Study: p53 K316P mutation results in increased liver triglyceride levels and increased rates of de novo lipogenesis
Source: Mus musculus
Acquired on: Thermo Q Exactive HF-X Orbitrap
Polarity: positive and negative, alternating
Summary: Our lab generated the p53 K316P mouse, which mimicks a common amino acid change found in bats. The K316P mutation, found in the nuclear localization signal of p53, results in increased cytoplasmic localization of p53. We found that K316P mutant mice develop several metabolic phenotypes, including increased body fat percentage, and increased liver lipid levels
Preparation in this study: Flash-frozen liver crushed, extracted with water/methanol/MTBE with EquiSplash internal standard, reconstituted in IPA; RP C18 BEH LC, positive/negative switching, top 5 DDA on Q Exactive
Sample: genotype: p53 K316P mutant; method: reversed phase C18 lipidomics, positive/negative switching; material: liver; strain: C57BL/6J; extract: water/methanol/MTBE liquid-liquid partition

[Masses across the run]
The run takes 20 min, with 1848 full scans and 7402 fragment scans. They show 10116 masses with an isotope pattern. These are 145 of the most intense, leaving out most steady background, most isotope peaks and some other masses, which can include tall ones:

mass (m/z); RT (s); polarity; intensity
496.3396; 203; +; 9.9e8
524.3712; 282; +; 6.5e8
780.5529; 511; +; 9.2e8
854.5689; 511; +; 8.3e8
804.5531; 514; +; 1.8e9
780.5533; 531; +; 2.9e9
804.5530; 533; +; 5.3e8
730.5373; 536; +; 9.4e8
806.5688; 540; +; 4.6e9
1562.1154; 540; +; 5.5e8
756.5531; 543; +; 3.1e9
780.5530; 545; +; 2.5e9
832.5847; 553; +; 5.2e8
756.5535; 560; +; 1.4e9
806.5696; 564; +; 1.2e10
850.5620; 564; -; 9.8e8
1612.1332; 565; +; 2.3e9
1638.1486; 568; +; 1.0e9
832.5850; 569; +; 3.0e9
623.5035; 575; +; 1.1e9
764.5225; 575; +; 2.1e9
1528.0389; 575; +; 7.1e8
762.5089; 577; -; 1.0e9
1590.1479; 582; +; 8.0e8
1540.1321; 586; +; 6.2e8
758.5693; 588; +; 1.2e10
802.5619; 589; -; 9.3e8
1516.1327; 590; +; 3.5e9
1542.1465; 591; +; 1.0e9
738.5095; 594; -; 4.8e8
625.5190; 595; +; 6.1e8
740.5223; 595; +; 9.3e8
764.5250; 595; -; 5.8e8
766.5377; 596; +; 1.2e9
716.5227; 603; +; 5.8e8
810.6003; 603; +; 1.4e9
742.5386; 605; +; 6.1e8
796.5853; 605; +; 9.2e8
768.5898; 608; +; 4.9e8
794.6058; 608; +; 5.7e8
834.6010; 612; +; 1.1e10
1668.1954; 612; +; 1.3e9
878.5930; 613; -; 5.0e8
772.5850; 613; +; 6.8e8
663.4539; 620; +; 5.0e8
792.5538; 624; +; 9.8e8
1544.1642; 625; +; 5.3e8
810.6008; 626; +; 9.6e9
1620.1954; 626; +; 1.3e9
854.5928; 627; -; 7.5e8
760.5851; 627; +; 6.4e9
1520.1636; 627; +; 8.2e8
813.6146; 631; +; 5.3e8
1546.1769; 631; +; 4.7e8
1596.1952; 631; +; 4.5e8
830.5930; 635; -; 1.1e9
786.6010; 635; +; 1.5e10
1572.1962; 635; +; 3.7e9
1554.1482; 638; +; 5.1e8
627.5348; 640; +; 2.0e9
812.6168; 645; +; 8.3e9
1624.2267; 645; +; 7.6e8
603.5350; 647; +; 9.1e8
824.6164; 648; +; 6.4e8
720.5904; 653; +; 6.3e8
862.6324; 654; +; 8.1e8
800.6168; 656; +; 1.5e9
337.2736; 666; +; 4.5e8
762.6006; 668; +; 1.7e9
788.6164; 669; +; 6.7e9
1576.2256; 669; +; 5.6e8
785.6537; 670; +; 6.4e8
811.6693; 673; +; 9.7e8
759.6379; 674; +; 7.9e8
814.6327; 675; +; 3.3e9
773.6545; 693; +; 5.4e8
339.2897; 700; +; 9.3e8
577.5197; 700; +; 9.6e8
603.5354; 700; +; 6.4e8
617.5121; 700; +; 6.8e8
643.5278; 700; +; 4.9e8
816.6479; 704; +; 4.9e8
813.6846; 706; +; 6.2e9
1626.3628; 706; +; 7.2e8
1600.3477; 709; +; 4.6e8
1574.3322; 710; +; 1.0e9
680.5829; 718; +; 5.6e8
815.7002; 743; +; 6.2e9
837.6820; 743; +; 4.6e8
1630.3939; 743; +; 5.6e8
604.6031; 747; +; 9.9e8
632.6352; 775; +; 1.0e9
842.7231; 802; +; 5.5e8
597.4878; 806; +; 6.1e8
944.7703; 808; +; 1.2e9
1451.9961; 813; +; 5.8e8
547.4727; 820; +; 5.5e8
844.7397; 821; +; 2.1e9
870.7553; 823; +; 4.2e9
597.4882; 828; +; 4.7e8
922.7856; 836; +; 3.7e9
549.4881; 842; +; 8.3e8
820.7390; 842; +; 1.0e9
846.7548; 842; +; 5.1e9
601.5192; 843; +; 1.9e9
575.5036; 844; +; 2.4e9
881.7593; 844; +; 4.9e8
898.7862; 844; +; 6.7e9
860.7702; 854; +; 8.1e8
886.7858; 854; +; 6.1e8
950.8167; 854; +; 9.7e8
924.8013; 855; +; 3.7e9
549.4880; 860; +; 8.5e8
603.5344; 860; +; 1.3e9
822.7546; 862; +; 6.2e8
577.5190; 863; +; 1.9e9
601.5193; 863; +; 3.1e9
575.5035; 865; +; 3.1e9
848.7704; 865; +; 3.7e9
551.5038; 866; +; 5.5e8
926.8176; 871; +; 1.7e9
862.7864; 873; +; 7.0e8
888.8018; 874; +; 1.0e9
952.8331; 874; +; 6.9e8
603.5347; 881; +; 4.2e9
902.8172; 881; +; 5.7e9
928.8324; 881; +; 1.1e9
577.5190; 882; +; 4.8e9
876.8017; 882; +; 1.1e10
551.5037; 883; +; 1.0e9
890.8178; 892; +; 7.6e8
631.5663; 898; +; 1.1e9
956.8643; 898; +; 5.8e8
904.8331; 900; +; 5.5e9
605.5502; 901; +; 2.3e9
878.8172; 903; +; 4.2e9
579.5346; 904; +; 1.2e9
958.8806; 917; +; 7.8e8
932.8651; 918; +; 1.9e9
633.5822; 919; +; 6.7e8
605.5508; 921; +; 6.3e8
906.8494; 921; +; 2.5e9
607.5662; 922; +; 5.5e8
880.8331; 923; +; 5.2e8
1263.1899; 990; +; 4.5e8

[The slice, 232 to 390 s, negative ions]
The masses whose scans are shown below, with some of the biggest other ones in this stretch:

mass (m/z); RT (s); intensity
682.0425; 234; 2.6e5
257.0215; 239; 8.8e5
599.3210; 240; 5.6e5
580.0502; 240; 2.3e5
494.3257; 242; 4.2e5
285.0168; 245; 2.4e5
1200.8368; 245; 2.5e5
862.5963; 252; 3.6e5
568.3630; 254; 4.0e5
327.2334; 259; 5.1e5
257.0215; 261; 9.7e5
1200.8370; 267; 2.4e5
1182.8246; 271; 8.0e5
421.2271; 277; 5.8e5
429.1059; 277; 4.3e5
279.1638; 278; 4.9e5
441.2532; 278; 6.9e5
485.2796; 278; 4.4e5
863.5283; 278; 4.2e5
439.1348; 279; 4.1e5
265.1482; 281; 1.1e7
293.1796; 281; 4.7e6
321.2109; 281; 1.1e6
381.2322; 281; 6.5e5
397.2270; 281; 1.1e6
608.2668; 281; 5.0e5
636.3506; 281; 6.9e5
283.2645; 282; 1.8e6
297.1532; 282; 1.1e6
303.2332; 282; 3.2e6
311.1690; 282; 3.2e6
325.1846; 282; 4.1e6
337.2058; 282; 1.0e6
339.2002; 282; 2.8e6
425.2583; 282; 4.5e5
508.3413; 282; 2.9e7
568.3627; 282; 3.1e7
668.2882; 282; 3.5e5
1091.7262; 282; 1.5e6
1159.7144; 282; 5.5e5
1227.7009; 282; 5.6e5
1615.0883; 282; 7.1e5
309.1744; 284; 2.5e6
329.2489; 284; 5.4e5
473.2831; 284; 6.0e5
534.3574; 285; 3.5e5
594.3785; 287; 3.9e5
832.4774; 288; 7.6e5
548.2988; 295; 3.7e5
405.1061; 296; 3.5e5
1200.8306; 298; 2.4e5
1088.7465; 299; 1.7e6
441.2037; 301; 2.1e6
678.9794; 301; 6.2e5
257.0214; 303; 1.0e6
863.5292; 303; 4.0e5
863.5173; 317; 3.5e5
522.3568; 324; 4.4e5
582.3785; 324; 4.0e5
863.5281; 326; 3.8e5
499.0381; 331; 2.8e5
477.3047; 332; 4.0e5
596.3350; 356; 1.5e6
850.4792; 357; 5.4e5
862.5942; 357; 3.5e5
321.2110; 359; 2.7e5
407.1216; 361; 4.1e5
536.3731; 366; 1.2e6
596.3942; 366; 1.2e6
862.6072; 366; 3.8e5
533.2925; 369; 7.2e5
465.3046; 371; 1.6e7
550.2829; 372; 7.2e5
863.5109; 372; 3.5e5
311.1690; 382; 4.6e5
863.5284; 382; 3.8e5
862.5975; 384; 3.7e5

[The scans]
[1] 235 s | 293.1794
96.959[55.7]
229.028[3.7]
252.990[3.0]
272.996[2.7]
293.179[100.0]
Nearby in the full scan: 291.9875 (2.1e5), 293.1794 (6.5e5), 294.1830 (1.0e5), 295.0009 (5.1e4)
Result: Likely formula C14H30O4S ([M-H]-, ion C14H29O4S-).

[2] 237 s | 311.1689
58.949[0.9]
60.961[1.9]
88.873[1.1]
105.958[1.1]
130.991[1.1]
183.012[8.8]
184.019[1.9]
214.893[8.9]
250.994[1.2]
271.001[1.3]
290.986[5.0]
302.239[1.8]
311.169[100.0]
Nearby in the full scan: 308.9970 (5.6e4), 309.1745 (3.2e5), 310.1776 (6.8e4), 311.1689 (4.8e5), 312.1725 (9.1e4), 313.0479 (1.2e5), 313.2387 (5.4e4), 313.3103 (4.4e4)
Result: Composition C17H27O3S-; not identified further. A better scan would help confirm this.

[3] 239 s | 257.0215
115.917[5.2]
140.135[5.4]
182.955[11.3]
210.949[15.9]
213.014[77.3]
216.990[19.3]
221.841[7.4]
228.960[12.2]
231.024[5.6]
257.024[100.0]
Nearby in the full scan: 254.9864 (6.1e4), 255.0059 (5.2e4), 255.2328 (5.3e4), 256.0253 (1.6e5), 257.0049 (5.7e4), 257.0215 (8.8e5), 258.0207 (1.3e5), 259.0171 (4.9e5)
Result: Probably not a sample metabolite as such: nickel adduct ion, NiC6H16N2O3Cl-. (p = 0.73)

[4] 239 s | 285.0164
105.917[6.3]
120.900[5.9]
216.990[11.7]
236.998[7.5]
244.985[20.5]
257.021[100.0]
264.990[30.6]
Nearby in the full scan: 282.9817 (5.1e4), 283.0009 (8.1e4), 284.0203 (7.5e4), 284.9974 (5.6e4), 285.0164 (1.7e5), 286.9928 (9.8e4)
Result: Formula candidates: C14H9N2OS2- 0.71. If right, neutral C14H10N2OS2, [M-H]-. Losses from the precursor: CO to 257.021.

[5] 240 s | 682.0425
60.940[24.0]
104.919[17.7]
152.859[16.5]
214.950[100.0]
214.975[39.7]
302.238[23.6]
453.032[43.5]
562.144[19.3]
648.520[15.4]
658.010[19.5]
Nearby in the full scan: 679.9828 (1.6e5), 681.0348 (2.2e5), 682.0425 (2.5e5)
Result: Reads as inorganic or metal-containing ion. (p = 0.65)

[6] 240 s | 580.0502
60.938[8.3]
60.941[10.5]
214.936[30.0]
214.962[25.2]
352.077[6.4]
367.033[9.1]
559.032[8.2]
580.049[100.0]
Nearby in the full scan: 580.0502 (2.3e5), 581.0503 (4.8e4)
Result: Reads as inorganic or metal-containing ion. (p = 0.80)

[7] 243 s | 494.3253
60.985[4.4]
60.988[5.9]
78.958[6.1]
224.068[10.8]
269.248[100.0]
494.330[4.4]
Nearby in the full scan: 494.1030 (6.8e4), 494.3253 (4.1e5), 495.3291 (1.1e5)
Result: Likely formula C24H50NO7P ([M-H]-, ion C24H49NO7P-).

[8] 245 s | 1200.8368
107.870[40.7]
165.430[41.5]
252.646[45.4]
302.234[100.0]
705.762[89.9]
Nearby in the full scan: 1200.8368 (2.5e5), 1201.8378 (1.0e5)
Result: Tentatively CC=CCC(C)C(O)C1C(=O)NC(CC)C(=O)N(C)CC(=O)N(C)C(C(C)CC)C(=O)NC(C(C)C)C(=O)N(C)C(CC(C)C)C(=O)NC(C)C(=O)NC(C)C(=O)N(C)C(CC(C)C)C(=O)N(C)C(CC(C)C)C(=O)N(C)C(C(C)C)C(=O)N1C or a related isomer (C62H111N11O12, [M-H]-). (p = 0.51).
Fragment ions:
- 302.234 = C16H32NO4-
- 705.762 = C47H97N2O-

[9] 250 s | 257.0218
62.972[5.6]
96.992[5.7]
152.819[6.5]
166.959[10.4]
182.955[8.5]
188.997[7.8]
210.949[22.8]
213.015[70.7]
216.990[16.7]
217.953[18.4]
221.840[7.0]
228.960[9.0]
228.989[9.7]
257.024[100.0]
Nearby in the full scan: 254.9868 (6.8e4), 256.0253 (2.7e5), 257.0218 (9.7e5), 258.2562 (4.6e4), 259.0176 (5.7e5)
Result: Probably not a sample metabolite as such: nickel adduct ion, NiC6H16N2O3Cl-. (p = 0.73)

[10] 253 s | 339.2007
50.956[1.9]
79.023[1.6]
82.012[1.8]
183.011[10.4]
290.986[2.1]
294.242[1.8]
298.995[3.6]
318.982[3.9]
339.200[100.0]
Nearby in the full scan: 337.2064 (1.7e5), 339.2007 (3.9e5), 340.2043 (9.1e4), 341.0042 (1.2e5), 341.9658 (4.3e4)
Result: Likely formula C19H32O3S ([M-H]-, ion C19H31O3S-).

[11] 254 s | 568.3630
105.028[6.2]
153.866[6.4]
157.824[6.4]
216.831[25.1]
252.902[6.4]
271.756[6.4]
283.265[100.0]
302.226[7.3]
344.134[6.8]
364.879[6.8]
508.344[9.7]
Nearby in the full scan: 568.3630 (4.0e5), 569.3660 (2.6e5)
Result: LPC 18:0, C26H54NO7P, [M+HCOO]-; lysophosphatidylcholine by its class-specific fragments.
Fragment ions:
- 283.265 = C18H35O2-
- 508.344 = C25H51NO7P-

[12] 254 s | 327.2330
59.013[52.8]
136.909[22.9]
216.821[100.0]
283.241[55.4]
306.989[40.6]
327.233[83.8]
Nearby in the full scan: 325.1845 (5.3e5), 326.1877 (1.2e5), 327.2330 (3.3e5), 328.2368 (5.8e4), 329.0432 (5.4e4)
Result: Ion formula probably C22H31O2-.

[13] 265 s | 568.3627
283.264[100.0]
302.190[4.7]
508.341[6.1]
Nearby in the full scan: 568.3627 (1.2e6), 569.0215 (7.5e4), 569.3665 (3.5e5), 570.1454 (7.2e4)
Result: lysophosphatidylcholine; LPC 18:0; C26H54NO7P; [M+HCOO]-.
Fragment ions:
- 302.190 = C15H29NO3P-
- 508.341 = C25H51NO7P-

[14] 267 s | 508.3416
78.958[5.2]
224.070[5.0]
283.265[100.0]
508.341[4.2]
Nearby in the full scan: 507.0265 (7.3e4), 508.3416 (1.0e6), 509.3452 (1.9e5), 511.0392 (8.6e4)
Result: Likely formula C25H52NO7P ([M-H]-, ion C25H51NO7P-). (p = 0.99). Likely class: Glycerophospholipids.
Fragment ions:
- 224.070 = C7H15NO5P-
- 283.265 = C18H35O2-
- 508.341 = precursor
Possible structures for C25H52NO7P [M-H]- (probability):
- 0.47 CCCCCCCCCCCCCCCCCC(=O)OCC(O)COP(=O)(O)OCCN(C)C
- 0.53 not listed

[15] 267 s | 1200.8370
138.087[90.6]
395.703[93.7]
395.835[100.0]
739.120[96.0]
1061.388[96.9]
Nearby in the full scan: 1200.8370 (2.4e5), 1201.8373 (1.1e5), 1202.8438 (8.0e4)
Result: Ion formula probably C62H110N11O12-. Some main peaks are unassigned, so the spectrum may be mixed.

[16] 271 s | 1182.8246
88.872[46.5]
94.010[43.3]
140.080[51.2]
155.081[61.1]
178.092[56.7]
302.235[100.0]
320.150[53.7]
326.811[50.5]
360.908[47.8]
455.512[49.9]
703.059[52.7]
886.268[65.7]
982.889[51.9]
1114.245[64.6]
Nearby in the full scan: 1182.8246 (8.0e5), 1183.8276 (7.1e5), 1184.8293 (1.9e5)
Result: Ion formula probably C62H108N11O11-. This ion alone may not settle the call. Some main peaks are unassigned, so the spectrum may be mixed.

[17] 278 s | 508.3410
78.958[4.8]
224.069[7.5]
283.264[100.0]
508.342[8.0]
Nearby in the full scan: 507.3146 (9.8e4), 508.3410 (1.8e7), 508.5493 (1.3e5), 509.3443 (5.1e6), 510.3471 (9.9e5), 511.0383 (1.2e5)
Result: Likely formula C25H52NO7P ([M-H]-, ion C25H51NO7P-). (p = 0.99). Likely class: Glycerophospholipids.
Fragment ions:
- 283.264 = C18H35O2-
- 508.342 = precursor
Possible structures for C25H52NO7P [M-H]- (probability):
- 0.47 CCCCCCCCCCCCCCCCCC(=O)OCC(O)COP(=O)(O)OCCN(C)C
- 0.53 not listed

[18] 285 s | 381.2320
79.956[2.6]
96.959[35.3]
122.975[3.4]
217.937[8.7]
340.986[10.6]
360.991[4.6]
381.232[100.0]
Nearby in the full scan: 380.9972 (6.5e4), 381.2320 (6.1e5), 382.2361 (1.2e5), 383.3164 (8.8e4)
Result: Likely formula C18H38O6S ([M-H]-, ion C18H37O6S-).

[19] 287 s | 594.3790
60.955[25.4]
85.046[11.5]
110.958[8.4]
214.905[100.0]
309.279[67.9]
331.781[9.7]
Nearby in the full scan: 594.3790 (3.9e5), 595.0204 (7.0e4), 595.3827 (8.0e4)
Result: Ion formula probably C29H57NO9P-. Some main peaks are unassigned, so the spectrum may be mixed.

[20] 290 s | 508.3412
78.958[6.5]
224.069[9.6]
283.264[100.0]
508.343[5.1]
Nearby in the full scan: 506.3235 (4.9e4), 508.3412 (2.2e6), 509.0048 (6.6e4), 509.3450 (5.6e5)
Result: Likely formula C25H52NO7P ([M-H]-, ion C25H51NO7P-). (p = 0.99). Likely class: Glycerophospholipids.
Fragment ions:
- 224.069 = C7H15NO5P-
- 283.264 = C18H35O2-
- 508.343 = precursor
Possible structures for C25H52NO7P [M-H]- (probability):
- 0.47 CCCCCCCCCCCCCCCCCC(=O)OCC(O)COP(=O)(O)OCCN(C)C
- 0.53 not listed

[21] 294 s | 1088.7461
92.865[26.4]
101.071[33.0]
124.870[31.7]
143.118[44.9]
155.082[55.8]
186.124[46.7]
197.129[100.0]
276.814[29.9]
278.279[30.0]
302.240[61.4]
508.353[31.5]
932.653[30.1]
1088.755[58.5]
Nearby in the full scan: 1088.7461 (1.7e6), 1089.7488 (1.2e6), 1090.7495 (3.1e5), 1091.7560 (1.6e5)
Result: Ion formula probably C55H98N11O11-. (p = 0.70).
Fragment ions:
- 155.082 = C5H9N5O-•
- 197.129 = C8H15N5O-•
- 278.279 = C10H32N9-
- 1088.755 = precursor

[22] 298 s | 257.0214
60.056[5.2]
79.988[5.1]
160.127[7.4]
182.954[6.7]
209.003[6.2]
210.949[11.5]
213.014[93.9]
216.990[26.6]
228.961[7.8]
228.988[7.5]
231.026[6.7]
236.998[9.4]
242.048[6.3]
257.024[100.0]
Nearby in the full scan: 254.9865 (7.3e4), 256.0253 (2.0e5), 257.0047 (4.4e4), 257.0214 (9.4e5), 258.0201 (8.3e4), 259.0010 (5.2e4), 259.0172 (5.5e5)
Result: Probably not a sample metabolite as such: nickel adduct ion, NiC6H16N2O3Cl-. A better scan would help confirm this. (p = 0.71)

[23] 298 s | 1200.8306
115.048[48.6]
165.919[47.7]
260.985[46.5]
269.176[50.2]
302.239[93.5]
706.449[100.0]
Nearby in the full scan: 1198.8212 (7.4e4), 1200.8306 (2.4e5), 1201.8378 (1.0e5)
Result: Likely formula C62H111N11O12 ([M-H]-, ion C62H110N11O12-). A better scan would help confirm this. (p = 0.76).
Fragment ions:
- 260.985 = C3H5N2O12-
- 269.176 = C15H25O4-

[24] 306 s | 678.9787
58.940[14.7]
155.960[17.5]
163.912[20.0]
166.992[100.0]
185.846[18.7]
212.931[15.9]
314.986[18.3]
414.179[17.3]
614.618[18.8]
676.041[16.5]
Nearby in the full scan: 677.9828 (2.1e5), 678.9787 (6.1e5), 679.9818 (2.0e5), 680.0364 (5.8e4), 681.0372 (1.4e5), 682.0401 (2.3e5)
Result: Reads as inorganic or metal-containing ion. (p = 0.65)

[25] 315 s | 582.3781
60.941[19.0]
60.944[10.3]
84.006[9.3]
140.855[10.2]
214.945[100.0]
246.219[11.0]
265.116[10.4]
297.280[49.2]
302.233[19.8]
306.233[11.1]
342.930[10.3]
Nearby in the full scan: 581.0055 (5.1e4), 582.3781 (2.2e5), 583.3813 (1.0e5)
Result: Ion formula probably C28H57NO9P-. Some main peaks are unassigned, so the spectrum may be mixed.

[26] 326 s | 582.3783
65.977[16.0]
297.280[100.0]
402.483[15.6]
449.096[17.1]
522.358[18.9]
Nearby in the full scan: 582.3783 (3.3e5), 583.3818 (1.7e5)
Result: Level 3: LPC 19:0 | C27H56NO7P | [M+HCOO]-.
Fragment ions:
- 297.280 = C19H37O2-
- 522.358 = C26H53NO7P-

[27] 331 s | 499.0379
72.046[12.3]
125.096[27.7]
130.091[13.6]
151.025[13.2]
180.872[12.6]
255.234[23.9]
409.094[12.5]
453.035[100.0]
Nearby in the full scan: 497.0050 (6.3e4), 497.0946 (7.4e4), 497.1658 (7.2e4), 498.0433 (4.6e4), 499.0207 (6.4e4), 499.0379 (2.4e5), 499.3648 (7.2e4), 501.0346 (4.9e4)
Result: Losses from the precursor: CH2O2 to 453.035. Fragments with one fitting formula: 72.046 C3H6NO-.

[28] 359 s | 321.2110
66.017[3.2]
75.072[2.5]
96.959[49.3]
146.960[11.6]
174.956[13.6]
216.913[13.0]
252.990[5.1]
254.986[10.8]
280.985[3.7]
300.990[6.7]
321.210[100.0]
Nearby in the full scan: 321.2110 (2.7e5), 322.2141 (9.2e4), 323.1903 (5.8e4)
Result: Likely formula C16H34O4S ([M-H]-, ion C16H33O4S-).

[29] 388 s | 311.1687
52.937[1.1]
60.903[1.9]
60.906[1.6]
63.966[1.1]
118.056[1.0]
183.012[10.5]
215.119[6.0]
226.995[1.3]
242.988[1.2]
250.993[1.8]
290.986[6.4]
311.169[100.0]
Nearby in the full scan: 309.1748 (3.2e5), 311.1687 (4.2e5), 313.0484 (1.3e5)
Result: Likely formula C17H28O3S ([M-H]-, ion C17H27O3S-).

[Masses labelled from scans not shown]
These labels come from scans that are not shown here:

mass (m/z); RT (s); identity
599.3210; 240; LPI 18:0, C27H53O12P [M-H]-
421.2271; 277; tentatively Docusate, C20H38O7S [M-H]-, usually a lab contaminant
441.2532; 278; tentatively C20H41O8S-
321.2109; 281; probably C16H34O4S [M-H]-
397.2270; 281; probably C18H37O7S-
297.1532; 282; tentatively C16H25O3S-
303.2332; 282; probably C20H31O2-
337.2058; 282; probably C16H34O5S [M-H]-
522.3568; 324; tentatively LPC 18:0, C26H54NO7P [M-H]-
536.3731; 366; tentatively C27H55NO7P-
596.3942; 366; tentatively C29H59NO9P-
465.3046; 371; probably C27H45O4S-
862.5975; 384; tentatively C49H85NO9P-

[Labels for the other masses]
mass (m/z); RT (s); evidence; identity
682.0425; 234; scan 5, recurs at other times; probably an inorganic or metal-containing ion (perhaps background, or a peak's tail)
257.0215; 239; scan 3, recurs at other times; probably a nickel adduct ion (perhaps background, or a peak's tail)
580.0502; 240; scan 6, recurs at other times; probably an inorganic or metal-containing ion (perhaps background, or a peak's tail)
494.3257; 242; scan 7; probably C24H50NO7P [M-H]-
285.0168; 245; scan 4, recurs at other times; unknown (perhaps background, or a peak's tail)
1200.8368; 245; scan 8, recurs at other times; tentatively CC=CCC(C)C(O)C1C(=O)NC(CC)C(=O)N(C)CC(=O)N(C)C(C(C)CC)C(=O)NC(C(C)C)C(=O)N(C)C(CC(C)C)C(=O)NC(C)C(=O)NC(C)C(=O)N(C)C(CC(C)C)C(=O)N(C)C(CC(C)C)C(=O)N(C)C(C(C)C)C(=O)N1C or an isomer, C62H111N11O12 [M-H]- (perhaps background, or a peak's tail)
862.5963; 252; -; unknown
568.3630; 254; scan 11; LPC 18:0, C26H54NO7P [M+HCOO]-
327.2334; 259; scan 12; tentatively C22H31O2-
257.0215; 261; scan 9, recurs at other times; probably a nickel adduct ion (perhaps background, or a peak's tail)
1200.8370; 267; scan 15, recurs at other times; tentatively C62H110N11O12- (the spectrum may be mixed) (perhaps background, or a peak's tail)
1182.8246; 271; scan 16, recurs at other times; tentatively C62H108N11O11- (the spectrum may be mixed) (perhaps background, or a peak's tail)
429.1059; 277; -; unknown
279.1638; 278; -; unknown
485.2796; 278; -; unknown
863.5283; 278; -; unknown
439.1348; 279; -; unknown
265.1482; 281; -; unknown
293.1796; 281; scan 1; probably C14H30O4S [M-H]-
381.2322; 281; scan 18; probably C18H38O6S [M-H]-
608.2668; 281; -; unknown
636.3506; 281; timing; probably [M+HCOO+HCOONa]- of the molecule that gives 568.3627 (LPC 18:0)
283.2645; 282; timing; probably an in-source fragment of the molecule that gives 508.3413 (C25H52NO7P)
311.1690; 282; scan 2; probably C17H27O3S-
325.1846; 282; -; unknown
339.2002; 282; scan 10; probably C19H32O3S [M-H]-
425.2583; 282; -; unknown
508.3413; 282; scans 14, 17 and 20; probably C25H52NO7P [M-H]-
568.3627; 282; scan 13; LPC 18:0, C26H54NO7P [M+HCOO]-
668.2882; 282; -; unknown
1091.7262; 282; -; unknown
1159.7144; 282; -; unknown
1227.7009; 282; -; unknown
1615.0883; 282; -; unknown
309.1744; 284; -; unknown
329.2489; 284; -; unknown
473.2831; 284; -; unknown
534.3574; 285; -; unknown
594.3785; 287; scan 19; tentatively C29H57NO9P- (the spectrum may be mixed)
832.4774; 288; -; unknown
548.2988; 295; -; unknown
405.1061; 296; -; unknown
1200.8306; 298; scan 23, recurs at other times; probably C62H111N11O12 [M-H]- (perhaps background, or a peak's tail)
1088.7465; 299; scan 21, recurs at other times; tentatively C55H98N11O11- (perhaps background, or a peak's tail)
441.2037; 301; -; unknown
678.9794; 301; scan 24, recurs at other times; probably an inorganic or metal-containing ion (perhaps background, or a peak's tail)
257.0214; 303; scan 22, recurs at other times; probably a nickel adduct ion (perhaps background, or a peak's tail)
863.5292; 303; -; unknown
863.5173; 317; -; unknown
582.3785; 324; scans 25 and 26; LPC 19:0, C27H56NO7P [M+HCOO]-
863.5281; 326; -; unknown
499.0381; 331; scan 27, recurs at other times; unknown (perhaps background, or a peak's tail)
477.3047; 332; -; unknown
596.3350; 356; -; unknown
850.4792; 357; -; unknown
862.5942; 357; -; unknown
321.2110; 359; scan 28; probably C16H34O4S [M-H]-
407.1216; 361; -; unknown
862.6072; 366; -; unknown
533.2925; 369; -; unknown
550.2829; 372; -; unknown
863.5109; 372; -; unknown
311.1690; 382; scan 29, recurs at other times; probably C17H28O3S [M-H]- (perhaps background, or a peak's tail)
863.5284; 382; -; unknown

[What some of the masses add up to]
- At 282 s, 2 masses probably come from one molecule, LPC 18:0 (C26H54NO7P): 568.3627 [M+HCOO]- and 636.3506 [M+HCOO+HCOONa]-.
- At 282 s, 2 masses probably come from one molecule, C25H52NO7P: 508.3413 [M-H]- and 283.2645 fragment.